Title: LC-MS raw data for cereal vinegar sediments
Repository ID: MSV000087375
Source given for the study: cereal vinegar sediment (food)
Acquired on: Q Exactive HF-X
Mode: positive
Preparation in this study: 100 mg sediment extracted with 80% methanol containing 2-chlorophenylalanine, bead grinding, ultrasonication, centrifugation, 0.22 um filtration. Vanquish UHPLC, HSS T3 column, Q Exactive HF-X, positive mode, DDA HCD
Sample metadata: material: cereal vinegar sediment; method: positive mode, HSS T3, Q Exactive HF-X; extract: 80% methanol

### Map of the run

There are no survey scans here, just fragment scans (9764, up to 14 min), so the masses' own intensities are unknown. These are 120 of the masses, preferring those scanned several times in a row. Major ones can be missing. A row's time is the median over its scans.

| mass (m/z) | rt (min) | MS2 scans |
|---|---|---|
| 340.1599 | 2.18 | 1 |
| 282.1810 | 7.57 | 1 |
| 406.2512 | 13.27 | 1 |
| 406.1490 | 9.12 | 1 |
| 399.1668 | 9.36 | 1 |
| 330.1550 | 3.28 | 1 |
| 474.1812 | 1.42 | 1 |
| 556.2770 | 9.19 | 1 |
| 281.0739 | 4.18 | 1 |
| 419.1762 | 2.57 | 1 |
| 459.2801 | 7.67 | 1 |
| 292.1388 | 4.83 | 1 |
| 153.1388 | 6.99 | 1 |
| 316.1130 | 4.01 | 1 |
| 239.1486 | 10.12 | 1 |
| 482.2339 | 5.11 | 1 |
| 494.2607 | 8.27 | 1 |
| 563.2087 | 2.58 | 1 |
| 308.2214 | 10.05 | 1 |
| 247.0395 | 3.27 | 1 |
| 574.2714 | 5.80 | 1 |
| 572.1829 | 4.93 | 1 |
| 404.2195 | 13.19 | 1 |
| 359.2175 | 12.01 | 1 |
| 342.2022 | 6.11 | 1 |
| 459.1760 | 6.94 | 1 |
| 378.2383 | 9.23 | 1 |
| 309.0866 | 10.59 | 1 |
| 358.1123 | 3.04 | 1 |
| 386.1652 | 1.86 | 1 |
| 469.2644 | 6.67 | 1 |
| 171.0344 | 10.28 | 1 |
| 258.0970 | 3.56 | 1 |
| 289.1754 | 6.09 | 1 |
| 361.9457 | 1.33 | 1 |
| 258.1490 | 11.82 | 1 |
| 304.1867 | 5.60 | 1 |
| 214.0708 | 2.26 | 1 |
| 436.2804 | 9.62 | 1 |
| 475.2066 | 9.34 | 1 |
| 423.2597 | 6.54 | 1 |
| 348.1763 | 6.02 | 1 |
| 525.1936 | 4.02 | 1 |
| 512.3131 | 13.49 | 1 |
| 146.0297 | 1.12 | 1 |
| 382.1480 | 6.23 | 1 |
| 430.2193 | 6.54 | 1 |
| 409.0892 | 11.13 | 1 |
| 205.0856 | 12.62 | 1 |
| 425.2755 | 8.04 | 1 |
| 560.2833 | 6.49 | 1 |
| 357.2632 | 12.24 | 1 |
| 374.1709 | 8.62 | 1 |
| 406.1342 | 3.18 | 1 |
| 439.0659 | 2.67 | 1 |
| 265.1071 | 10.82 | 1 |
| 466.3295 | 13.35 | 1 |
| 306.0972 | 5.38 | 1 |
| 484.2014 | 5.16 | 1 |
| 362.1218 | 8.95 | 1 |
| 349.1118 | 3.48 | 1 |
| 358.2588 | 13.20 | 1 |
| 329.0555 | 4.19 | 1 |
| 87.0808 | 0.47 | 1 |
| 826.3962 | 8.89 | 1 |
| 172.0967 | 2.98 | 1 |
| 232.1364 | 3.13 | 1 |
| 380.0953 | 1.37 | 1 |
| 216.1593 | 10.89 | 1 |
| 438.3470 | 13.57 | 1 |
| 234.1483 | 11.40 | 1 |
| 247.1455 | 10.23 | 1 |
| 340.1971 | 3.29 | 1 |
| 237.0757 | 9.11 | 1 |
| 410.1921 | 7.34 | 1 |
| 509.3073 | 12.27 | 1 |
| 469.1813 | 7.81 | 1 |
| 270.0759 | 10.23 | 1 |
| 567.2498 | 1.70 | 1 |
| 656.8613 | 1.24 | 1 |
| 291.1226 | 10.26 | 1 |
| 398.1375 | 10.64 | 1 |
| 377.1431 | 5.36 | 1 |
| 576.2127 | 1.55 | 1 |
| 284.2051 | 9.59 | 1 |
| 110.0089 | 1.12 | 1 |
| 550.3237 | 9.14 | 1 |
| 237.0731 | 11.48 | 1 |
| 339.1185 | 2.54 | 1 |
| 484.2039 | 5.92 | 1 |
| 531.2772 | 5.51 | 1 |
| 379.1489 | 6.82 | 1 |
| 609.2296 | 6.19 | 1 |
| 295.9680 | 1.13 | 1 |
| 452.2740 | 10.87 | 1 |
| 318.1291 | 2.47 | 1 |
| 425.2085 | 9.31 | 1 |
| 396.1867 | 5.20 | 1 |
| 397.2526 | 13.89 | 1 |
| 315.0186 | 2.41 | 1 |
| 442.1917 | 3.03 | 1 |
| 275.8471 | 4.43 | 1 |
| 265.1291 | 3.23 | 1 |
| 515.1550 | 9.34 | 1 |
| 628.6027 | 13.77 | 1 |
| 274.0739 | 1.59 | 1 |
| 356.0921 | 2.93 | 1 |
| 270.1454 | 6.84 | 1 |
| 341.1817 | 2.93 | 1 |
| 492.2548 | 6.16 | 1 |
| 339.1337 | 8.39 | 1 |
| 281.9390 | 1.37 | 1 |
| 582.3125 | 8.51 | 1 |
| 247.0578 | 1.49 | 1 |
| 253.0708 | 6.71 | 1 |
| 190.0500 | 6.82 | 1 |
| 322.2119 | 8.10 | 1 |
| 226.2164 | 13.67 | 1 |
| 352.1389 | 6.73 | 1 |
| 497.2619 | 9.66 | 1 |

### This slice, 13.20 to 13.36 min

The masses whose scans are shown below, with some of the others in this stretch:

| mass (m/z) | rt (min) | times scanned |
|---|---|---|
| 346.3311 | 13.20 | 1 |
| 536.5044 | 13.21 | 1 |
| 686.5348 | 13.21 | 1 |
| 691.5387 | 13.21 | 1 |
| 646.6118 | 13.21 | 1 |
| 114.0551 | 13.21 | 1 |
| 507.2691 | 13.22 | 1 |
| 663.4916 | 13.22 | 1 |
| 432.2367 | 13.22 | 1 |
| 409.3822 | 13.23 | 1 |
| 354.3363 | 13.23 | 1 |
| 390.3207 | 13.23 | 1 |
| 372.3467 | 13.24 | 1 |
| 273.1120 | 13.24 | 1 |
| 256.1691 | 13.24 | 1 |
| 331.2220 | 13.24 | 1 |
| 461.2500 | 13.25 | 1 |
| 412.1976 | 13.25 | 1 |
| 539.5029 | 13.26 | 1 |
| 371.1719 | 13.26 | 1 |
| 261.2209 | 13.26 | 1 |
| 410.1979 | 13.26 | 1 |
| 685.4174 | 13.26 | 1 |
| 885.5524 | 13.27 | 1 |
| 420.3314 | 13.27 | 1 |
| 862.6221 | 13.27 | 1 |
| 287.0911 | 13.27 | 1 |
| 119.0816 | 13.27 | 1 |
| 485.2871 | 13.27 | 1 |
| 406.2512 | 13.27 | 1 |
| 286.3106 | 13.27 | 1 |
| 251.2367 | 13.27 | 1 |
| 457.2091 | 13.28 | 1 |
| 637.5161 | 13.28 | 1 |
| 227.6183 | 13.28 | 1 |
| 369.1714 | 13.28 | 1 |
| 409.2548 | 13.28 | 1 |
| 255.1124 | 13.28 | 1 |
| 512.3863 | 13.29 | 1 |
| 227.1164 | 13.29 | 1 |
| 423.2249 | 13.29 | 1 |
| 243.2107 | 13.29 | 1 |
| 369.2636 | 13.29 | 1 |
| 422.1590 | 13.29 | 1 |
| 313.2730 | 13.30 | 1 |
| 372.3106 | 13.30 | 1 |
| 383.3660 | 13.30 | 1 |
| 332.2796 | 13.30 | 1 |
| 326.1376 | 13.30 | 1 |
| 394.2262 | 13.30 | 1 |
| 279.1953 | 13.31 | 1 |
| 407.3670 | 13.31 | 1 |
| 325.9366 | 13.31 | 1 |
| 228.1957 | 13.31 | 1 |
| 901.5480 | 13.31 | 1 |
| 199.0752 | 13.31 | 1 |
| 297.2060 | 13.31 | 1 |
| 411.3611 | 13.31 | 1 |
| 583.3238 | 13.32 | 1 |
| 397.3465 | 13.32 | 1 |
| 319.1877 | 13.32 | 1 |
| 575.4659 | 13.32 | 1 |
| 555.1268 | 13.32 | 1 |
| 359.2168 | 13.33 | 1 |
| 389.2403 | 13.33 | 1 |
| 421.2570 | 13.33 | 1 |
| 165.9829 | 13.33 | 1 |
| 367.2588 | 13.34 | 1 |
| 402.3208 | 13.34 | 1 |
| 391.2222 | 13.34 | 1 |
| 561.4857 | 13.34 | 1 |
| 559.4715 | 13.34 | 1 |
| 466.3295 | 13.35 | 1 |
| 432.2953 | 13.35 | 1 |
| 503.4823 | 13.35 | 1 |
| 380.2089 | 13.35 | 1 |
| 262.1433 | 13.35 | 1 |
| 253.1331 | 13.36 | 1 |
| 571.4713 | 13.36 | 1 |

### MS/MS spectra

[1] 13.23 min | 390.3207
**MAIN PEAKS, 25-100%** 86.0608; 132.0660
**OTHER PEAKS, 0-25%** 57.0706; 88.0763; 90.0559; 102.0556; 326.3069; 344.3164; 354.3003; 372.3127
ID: C21H44NO5+; most likely C21H43NO5 as [M+H]+. No structure assigned.
Fragment ions: 57.0706 = C4H9+; 86.0608 = C4H8NO+; 88.0763 = C4H10NO+; 90.0559 = C3H8NO2+; 102.0556 = C4H8NO2+; 132.0660 = C5H10NO3+; 326.3069 = C20H40NO2+ (loss of CH2O2 + H2O); 344.3164 = C20H42NO3+ (loss of CH2O2); 372.3127 = C21H42NO4+ (loss of H2O)
Candidates for C21H43NO5 [M+H]+, with the chance of each: CCCCCCCCCCCCCCC(O)C(O)C(CO)NC(C)C(=O)O (in silico): 18%; none of these: 82%

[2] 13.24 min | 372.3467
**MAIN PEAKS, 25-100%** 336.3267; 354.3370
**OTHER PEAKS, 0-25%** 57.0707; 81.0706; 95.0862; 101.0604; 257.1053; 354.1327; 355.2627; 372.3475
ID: C22H46NO3+; most likely C22H45NO3 as [M+H]+. No structure assigned.
Fragment ions: 57.0707 = C4H9+; 81.0706 = C6H9+; 95.0862 = C7H11+; 101.0604 = C5H9O2+; 336.3267 = C22H42NO+ (loss of 2 H2O); 354.3370 = C22H44NO2+ (loss of H2O); 372.3475 = precursor

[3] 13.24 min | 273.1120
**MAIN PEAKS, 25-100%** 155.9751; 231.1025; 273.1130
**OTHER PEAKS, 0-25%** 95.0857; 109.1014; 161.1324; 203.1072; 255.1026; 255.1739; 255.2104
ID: The ion is C16H17O4+.
Fragment ions: 95.0857 = C7H11+; 109.1014 = C8H13+; 203.1072 = C13H15O2+ (loss of C3H2O2); 231.1025 = C14H15O3+ (loss of C2H2O); 255.1026 = C16H15O3+ (loss of H2O); 273.1130 = precursor

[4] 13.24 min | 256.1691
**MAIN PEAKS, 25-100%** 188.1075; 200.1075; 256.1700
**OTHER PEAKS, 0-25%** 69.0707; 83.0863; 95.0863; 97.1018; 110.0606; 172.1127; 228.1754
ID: The ion is C17H22NO+.
Fragment ions: 69.0707 = C5H9+; 83.0863 = C6H11+; 95.0863 = C7H11+; 97.1018 = C7H13+; 110.0606 = C6H8NO+; 172.1127 = C12H14N+ (loss of C5H8O); 188.1075 = C12H14NO+ (loss of C5H8); 200.1075 = C13H14NO+ (loss of C4H8); 228.1754 = C16H22N+ (loss of CO); 256.1700 = precursor

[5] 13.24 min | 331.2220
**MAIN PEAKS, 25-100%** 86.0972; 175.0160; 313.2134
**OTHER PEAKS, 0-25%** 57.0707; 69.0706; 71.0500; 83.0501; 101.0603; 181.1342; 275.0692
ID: Mass differences fit H2O to 313.2134. Small ions: 101.0603 C5H9O2+, 86.0972 C5H12N+, 71.0500 C4H7O+, 69.0706 C5H9+, 57.0707 C4H9+. Often a marker: 86.0972 (leucine or isoleucine immonium); isomers are possible.

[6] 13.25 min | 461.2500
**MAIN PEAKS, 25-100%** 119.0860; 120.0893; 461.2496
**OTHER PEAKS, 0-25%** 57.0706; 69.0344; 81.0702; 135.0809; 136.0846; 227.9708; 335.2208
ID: Small ions: 135.0809 C9H11O+, 119.0860 C9H11+, 81.0702 C6H9+, 69.0344 C4H5O+, 57.0706 C4H9+.

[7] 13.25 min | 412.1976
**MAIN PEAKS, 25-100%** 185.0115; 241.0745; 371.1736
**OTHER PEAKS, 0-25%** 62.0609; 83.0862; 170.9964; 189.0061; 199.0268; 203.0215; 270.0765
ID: Small ions: 83.0862 C6H11+, 62.0609 C2H8NO+.

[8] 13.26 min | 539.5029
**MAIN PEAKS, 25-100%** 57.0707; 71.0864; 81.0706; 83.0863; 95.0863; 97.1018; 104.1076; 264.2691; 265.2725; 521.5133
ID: The ion is C34H67O4+.
Fragment ions: 57.0707 = C4H9+; 71.0864 = C5H11+; 81.0706 = C6H9+; 83.0863 = C6H11+; 95.0863 = C7H11+; 97.1018 = C7H13+

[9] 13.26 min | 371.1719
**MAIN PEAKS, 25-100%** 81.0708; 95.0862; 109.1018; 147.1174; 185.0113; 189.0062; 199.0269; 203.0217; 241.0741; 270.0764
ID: Small ions: 147.1174 C11H15+, 109.1018 C8H13+, 95.0862 C7H11+, 81.0708 C6H9+.

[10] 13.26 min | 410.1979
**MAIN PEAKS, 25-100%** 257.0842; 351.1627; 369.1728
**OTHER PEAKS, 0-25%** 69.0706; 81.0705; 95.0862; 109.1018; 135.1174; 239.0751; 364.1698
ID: Small ions: 135.1174 C10H15+, 109.1018 C8H13+, 95.0862 C7H11+, 81.0705 C6H9+, 69.0706 C5H9+.

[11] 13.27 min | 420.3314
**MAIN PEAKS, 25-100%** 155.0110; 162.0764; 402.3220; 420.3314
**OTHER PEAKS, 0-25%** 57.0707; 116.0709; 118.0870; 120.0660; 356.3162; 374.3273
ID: C22H46NO6+; most likely C22H45NO6 as [M+H]+. No structure assigned.
Fragment ions: 57.0707 = C4H9+; 116.0709 = C5H10NO2+; 118.0870 = C5H12NO2+; 120.0660 = C4H10NO3+; 162.0764 = C6H12NO4+; 374.3273 = C21H44NO4+ (loss of CH2O2); 402.3220 = C22H44NO5+ (loss of H2O); 420.3314 = precursor
Candidates for C22H45NO6 [M+H]+, with the chance of each: CCCCCCCCCCCCCCC(O)C(O)C(CO)NC(C(=O)O)C(C)O (in silico): 18%; none of these: 82%

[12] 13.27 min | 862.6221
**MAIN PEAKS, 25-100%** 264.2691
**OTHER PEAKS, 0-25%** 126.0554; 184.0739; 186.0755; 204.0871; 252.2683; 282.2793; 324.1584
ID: C46H88NO13+; most likely C46H87NO13 as [M+H]+. No structure assigned.
Fragment ions: 126.0554 = C6H8NO2+; 204.0871 = C8H14NO5+; 264.2691 = C18H34N+

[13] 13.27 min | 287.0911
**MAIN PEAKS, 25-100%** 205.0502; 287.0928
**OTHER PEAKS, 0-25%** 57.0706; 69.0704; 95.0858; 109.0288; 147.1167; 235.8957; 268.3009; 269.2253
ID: Ranked ion formulas (unconfirmed): C16H15O5+, score 0.79. The first would be C16H14O5 as [M+H]+. If C16H15O5+: fragments: 205.0502 C11H9O4+, 109.0288 C6H5O2+, 69.0704 C5H9+, 57.0706 C4H9+.

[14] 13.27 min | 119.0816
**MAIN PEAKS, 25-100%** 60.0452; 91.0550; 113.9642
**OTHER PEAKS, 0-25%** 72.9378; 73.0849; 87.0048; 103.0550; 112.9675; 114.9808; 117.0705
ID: The ion at 60.0452 would be the monomer if this is a proton-bound dimer. Small ions: 60.0452 C2H6NO+.

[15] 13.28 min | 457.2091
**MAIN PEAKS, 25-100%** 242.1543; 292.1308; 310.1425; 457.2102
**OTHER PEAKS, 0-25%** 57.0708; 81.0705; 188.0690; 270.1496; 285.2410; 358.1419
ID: Small ions: 81.0705 C6H9+.

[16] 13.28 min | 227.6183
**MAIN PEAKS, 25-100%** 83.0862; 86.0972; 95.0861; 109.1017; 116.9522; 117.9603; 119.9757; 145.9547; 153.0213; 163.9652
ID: No annotation.

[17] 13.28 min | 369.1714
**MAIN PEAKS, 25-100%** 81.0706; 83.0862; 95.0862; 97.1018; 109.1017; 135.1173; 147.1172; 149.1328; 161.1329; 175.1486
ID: Ranked ion formulas (unconfirmed): C22H26ClN2O+, score 0.14. Small ions: 161.1329 C12H17+, 149.1328 C11H17+, 147.1172 C11H15+, 135.1173 C10H15+, 109.1017 C8H13+, 97.1018 C7H13+, 95.0862 C7H11+, 83.0862 C6H11+, 81.0706 C6H9+.

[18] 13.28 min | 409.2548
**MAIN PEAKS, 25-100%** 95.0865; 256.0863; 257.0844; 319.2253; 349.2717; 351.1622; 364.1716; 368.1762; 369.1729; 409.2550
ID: Small ions: 95.0865 C7H11+.

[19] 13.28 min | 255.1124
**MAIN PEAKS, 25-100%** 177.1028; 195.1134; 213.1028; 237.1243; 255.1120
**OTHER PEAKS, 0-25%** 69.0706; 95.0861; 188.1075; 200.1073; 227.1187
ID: Mass differences fit CO to 227.1187, C2H2O to 213.1028. Small ions: 95.0861 C7H11+, 69.0706 C5H9+.

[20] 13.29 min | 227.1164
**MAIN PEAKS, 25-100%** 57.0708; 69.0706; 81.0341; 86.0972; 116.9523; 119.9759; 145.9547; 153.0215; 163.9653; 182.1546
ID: Mass differences fit C2H8NO4P to 86.0972. Small ions: 86.0972 C5H12N+, 81.0341 C5H5O+, 69.0706 C5H9+. Often a marker: 86.0972 (leucine or isoleucine immonium); isomers are possible.

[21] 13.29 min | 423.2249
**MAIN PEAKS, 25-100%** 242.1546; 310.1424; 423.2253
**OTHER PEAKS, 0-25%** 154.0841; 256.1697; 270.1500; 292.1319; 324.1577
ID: Ranked ion formulas (unconfirmed): C23H32N2NaO4+, score 0.10.

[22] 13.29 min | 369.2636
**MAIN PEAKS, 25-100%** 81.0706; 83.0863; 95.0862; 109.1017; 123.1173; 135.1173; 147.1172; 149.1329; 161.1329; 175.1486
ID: Ranked ion formulas (unconfirmed): C21H37O5+, score 0.89. The first would be C21H36O5 as [M+H]+. If C21H37O5+: peaks explained: 175.1486 C13H19+, 161.1329 C12H17+, 149.1329 C11H17+, 147.1172 C11H15+, 135.1173 C10H15+, 123.1173 C9H15+, 109.1017 C8H13+, 95.0862 C7H11+, 83.0863 C6H11+, 81.0706 C6H9+.

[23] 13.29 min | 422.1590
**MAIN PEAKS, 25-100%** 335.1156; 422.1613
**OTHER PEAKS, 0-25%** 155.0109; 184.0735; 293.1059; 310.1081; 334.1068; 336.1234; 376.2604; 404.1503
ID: Best ion formula, uncertain: C24H24NO6+. This scan alone may not settle the call.
Fragment ions: 293.1059 = C18H15NO3+•; 310.1081 = C18H16NO4+; 335.1156 = C20H17NO4+•; 336.1234 = C20H18NO4+ (loss of C4H6O2); 404.1503 = C24H22NO5+ (loss of H2O); 422.1613 = precursor

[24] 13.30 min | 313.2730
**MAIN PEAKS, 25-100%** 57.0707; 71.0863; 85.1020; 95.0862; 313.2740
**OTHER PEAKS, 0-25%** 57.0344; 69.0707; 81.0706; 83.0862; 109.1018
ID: The ion is C19H37O3+. Class: Glycerolipids.
Fragment ions: 57.0344 = C3H5O+; 57.0707 = C4H9+; 69.0707 = C5H9+; 71.0863 = C5H11+; 81.0706 = C6H9+; 83.0862 = C6H11+; 85.1020 = C6H13+; 95.0862 = C7H11+; 109.1018 = C8H13+; 313.2740 = precursor

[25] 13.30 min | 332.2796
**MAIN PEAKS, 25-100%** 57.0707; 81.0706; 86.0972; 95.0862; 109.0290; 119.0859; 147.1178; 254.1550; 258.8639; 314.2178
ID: Best ion formula, uncertain: C18H38NO4+.
Fragment ions: 57.0707 = C4H9+; 81.0706 = C6H9+; 95.0862 = C7H11+; 109.0290 = C6H5O2+; 119.0859 = C9H11+; 147.1178 = C11H15+

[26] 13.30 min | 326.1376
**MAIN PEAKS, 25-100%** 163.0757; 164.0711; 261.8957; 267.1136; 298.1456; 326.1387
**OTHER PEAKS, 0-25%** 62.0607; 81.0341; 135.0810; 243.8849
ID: Best ion formula, uncertain: C19H20NO4+.
Fragment ions: 62.0607 = C2H8NO+; 81.0341 = C5H5O+; 135.0810 = C9H11O+; 163.0757 = C10H11O2+; 164.0711 = C9H10NO2+; 298.1456 = C18H20NO3+ (loss of CO); 326.1387 = precursor

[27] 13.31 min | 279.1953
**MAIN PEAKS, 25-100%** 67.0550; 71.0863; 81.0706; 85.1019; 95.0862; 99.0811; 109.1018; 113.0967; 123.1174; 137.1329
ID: The ion is C17H27O3+.
Fragment ions: 67.0550 = C5H7+; 71.0863 = C5H11+; 81.0706 = C6H9+; 85.1019 = C6H13+; 95.0862 = C7H11+; 99.0811 = C6H11O+; 109.1018 = C8H13+; 113.0967 = C7H13O+; 123.1174 = C9H15+; 137.1329 = C10H17+

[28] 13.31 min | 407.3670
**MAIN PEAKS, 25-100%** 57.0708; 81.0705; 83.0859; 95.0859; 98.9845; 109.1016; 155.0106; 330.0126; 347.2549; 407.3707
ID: The ion is C30H47+. This scan alone may not settle the call.

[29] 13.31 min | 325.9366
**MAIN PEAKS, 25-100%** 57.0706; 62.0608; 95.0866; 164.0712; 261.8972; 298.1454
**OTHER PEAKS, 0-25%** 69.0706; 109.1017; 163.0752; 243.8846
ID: Small ions: 109.1017 C8H13+, 95.0866 C7H11+, 69.0706 C5H9+, 62.0608 C2H8NO+, 57.0706 C4H9+.

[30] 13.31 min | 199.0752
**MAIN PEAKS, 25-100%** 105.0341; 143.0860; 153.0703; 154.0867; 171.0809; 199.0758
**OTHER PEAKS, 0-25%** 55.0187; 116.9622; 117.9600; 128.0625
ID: The ion is C13H11O2+.
Fragment ions: 55.0187 = C3H3O+; 105.0341 = C7H5O+ (loss of C6H6O); 128.0625 = C10H8+•; 143.0860 = C11H11+ (loss of C2O2); 153.0703 = C12H9+ (loss of CH2O2); 171.0809 = C12H11O+ (loss of CO); 199.0758 = precursor

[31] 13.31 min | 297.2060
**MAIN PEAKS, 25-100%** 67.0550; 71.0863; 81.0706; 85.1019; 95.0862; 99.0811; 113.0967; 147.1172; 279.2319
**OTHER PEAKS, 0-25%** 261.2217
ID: Best ion formula, uncertain: C17H29O4+.
Fragment ions: 67.0550 = C5H7+; 71.0863 = C5H11+; 81.0706 = C6H9+; 85.1019 = C6H13+; 95.0862 = C7H11+; 99.0811 = C6H11O+; 113.0967 = C7H13O+; 147.1172 = C11H15+

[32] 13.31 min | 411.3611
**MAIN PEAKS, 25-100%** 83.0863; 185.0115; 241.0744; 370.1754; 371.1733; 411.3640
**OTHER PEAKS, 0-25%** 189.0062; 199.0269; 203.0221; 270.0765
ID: Best ion formula, uncertain: C29H47O+. This scan alone may not settle the call. Some main peaks are unassigned, so the spectrum may be mixed.

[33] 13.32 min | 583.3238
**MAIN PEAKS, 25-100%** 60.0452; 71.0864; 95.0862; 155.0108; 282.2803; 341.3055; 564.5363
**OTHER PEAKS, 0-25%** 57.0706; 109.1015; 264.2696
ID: Best ion formula, uncertain: C27H52O11P+. Another ion of the same compound would help confirm this.
Fragment ions: 57.0706 = C4H9+; 71.0864 = C5H11+; 95.0862 = C7H11+; 109.1015 = C8H13+; 155.0108 = C3H8O5P+; 341.3055 = C21H41O3+

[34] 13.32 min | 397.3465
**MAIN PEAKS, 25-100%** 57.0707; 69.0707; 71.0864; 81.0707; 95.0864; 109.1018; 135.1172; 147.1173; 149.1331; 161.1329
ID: The ion is C28H45O+.
Fragment ions: 57.0707 = C4H9+; 69.0707 = C5H9+; 71.0864 = C5H11+; 81.0707 = C6H9+; 95.0864 = C7H11+; 109.1018 = C8H13+; 135.1172 = C10H15+; 147.1173 = C11H15+; 149.1331 = C11H17+; 161.1329 = C12H17+
Candidates for C28H44O [M+H]+, with the chance of each: ergosta-5,7,24(28)-trien-3beta-ol, C=C(CCC(C)C1CCC2C3=CC=C4CC(O)CCC4(C)C3CCC21C)C(C)C: 8%; Vitamin D2, C=C1CCC(O)CC1=CC=C1CCCC2(C)C1CCC2C(C)C=CC(C)C(C)C: 5%; none of these: 87%

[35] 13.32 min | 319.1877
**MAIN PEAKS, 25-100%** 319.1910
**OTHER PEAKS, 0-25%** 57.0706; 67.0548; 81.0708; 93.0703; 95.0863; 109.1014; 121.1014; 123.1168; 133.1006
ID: Best ion formula, uncertain: C17H28NaO4+. Another ion of the same compound would help confirm this.
Fragment ions: 57.0706 = C4H9+; 67.0548 = C5H7+; 81.0708 = C6H9+; 93.0703 = C7H9+; 95.0863 = C7H11+; 109.1014 = C8H13+; 121.1014 = C9H13+; 123.1168 = C9H15+; 319.1910 = precursor

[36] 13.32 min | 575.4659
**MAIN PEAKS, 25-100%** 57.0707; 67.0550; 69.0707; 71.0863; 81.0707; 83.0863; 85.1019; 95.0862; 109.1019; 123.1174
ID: Best ion formula, uncertain: C36H63O5+.
Fragment ions: 57.0707 = C4H9+; 67.0550 = C5H7+; 69.0707 = C5H9+; 71.0863 = C5H11+; 81.0707 = C6H9+; 83.0863 = C6H11+; 85.1019 = C6H13+; 95.0862 = C7H11+; 109.1019 = C8H13+; 123.1174 = C9H15+

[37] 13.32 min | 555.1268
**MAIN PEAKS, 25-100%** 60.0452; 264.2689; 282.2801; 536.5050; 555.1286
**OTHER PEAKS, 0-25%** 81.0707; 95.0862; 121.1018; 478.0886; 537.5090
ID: Small ions: 121.1018 C9H13+, 95.0862 C7H11+, 81.0707 C6H9+, 60.0452 C2H6NO+.

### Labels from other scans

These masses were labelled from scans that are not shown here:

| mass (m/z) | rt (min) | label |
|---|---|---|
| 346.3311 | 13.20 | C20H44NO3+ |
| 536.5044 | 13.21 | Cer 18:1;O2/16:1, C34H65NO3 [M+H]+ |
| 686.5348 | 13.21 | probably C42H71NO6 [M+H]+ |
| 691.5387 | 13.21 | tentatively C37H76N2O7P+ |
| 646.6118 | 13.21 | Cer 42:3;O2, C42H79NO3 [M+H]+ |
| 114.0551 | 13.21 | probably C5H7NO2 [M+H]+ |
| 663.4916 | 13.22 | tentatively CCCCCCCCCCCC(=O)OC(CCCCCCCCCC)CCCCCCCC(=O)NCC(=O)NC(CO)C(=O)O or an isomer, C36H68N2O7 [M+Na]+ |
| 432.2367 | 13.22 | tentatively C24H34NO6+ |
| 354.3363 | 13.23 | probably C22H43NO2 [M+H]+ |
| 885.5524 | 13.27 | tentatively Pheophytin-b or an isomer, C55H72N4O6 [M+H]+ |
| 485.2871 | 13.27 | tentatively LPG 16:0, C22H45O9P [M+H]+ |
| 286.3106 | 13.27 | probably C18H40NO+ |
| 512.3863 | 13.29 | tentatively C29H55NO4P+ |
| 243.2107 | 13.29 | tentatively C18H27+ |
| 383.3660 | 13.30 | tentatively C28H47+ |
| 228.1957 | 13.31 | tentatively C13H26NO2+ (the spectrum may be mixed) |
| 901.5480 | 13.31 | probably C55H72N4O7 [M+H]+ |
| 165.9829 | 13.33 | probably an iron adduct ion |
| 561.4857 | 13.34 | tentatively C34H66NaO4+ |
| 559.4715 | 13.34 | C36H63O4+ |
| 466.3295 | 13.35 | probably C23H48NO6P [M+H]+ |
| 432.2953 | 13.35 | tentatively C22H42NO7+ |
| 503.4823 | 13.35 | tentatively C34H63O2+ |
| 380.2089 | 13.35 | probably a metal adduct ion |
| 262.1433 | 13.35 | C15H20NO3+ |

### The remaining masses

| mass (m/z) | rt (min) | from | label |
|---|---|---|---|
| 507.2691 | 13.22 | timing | probably [M+Na]+ of the molecule that gives 485.2871 (tentatively LPG 16:0) |
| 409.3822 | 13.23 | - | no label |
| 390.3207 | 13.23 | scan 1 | probably C21H43NO5 [M+H]+ |
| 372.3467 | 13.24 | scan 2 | probably C22H45NO3 [M+H]+ |
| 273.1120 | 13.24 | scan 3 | C16H17O4+ |
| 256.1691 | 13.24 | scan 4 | C17H22NO+ |
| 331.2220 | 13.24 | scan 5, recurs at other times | no label (perhaps background, or a peak's tail) |
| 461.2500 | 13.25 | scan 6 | no label |
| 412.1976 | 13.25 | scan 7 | no label |
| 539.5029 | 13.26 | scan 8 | C34H67O4+ |
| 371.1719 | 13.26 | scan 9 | no label |
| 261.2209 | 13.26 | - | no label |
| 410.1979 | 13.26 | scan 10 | no label |
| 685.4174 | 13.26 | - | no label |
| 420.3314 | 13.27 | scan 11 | probably C22H45NO6 [M+H]+ |
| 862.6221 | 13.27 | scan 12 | probably C46H87NO13 [M+H]+ |
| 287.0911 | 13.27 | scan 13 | no label |
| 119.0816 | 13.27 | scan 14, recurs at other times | no label (perhaps background, or a peak's tail) |
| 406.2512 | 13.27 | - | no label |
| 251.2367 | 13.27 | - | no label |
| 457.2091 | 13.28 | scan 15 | no label |
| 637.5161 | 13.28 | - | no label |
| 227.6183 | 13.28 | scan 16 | no label |
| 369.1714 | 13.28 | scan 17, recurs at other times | no label (perhaps background, or a peak's tail) |
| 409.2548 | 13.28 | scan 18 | no label |
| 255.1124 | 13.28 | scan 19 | no label |
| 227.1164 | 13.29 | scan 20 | no label |
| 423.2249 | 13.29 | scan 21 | no label |
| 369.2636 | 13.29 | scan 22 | no label |
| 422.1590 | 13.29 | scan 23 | tentatively C24H24NO6+ |
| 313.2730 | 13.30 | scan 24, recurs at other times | C19H37O3+ (perhaps background, or a peak's tail) |
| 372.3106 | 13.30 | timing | probably [M+H-H2O]+ of the molecule that gives 390.3207 (C21H43NO5) |
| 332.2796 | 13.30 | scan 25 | tentatively C18H38NO4+ |
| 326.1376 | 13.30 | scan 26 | tentatively C19H20NO4+ |
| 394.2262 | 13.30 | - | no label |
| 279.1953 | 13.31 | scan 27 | C17H27O3+ |
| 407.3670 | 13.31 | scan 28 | probably C30H47+ |
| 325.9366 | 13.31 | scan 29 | no label |
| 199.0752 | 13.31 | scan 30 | C13H11O2+ |
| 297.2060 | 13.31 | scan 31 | tentatively C17H29O4+ |
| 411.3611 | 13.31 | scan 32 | tentatively C29H47O+ (the spectrum may be mixed) |
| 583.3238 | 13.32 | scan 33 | tentatively C27H52O11P+ |
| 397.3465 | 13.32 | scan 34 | C28H45O+ |
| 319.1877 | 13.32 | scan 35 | tentatively C17H28NaO4+ |
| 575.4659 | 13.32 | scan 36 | tentatively C36H63O5+ |
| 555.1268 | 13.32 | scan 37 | no label |
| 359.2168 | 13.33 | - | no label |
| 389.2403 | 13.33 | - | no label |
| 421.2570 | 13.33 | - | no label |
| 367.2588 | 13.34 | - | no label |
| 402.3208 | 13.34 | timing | probably [M+H-H2O]+ of the molecule that gives 420.3314 (C22H45NO6) |
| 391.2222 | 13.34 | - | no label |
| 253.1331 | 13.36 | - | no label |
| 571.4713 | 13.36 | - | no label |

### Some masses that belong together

- At 13.23 min, 2 masses probably come from one molecule, C21H43NO5: 390.3207 [M+H]+ and 372.3106 [M+H-H2O]+.
- At 13.27 min, 2 masses probably come from one molecule, C22H45NO6: 420.3314 [M+H]+ and 402.3208 [M+H-H2O]+.
- At 13.27 min, 2 masses probably come from one molecule, tentatively LPG 16:0 (C22H45O9P): 485.2871 [M+H]+ and 507.2691 [M+Na]+.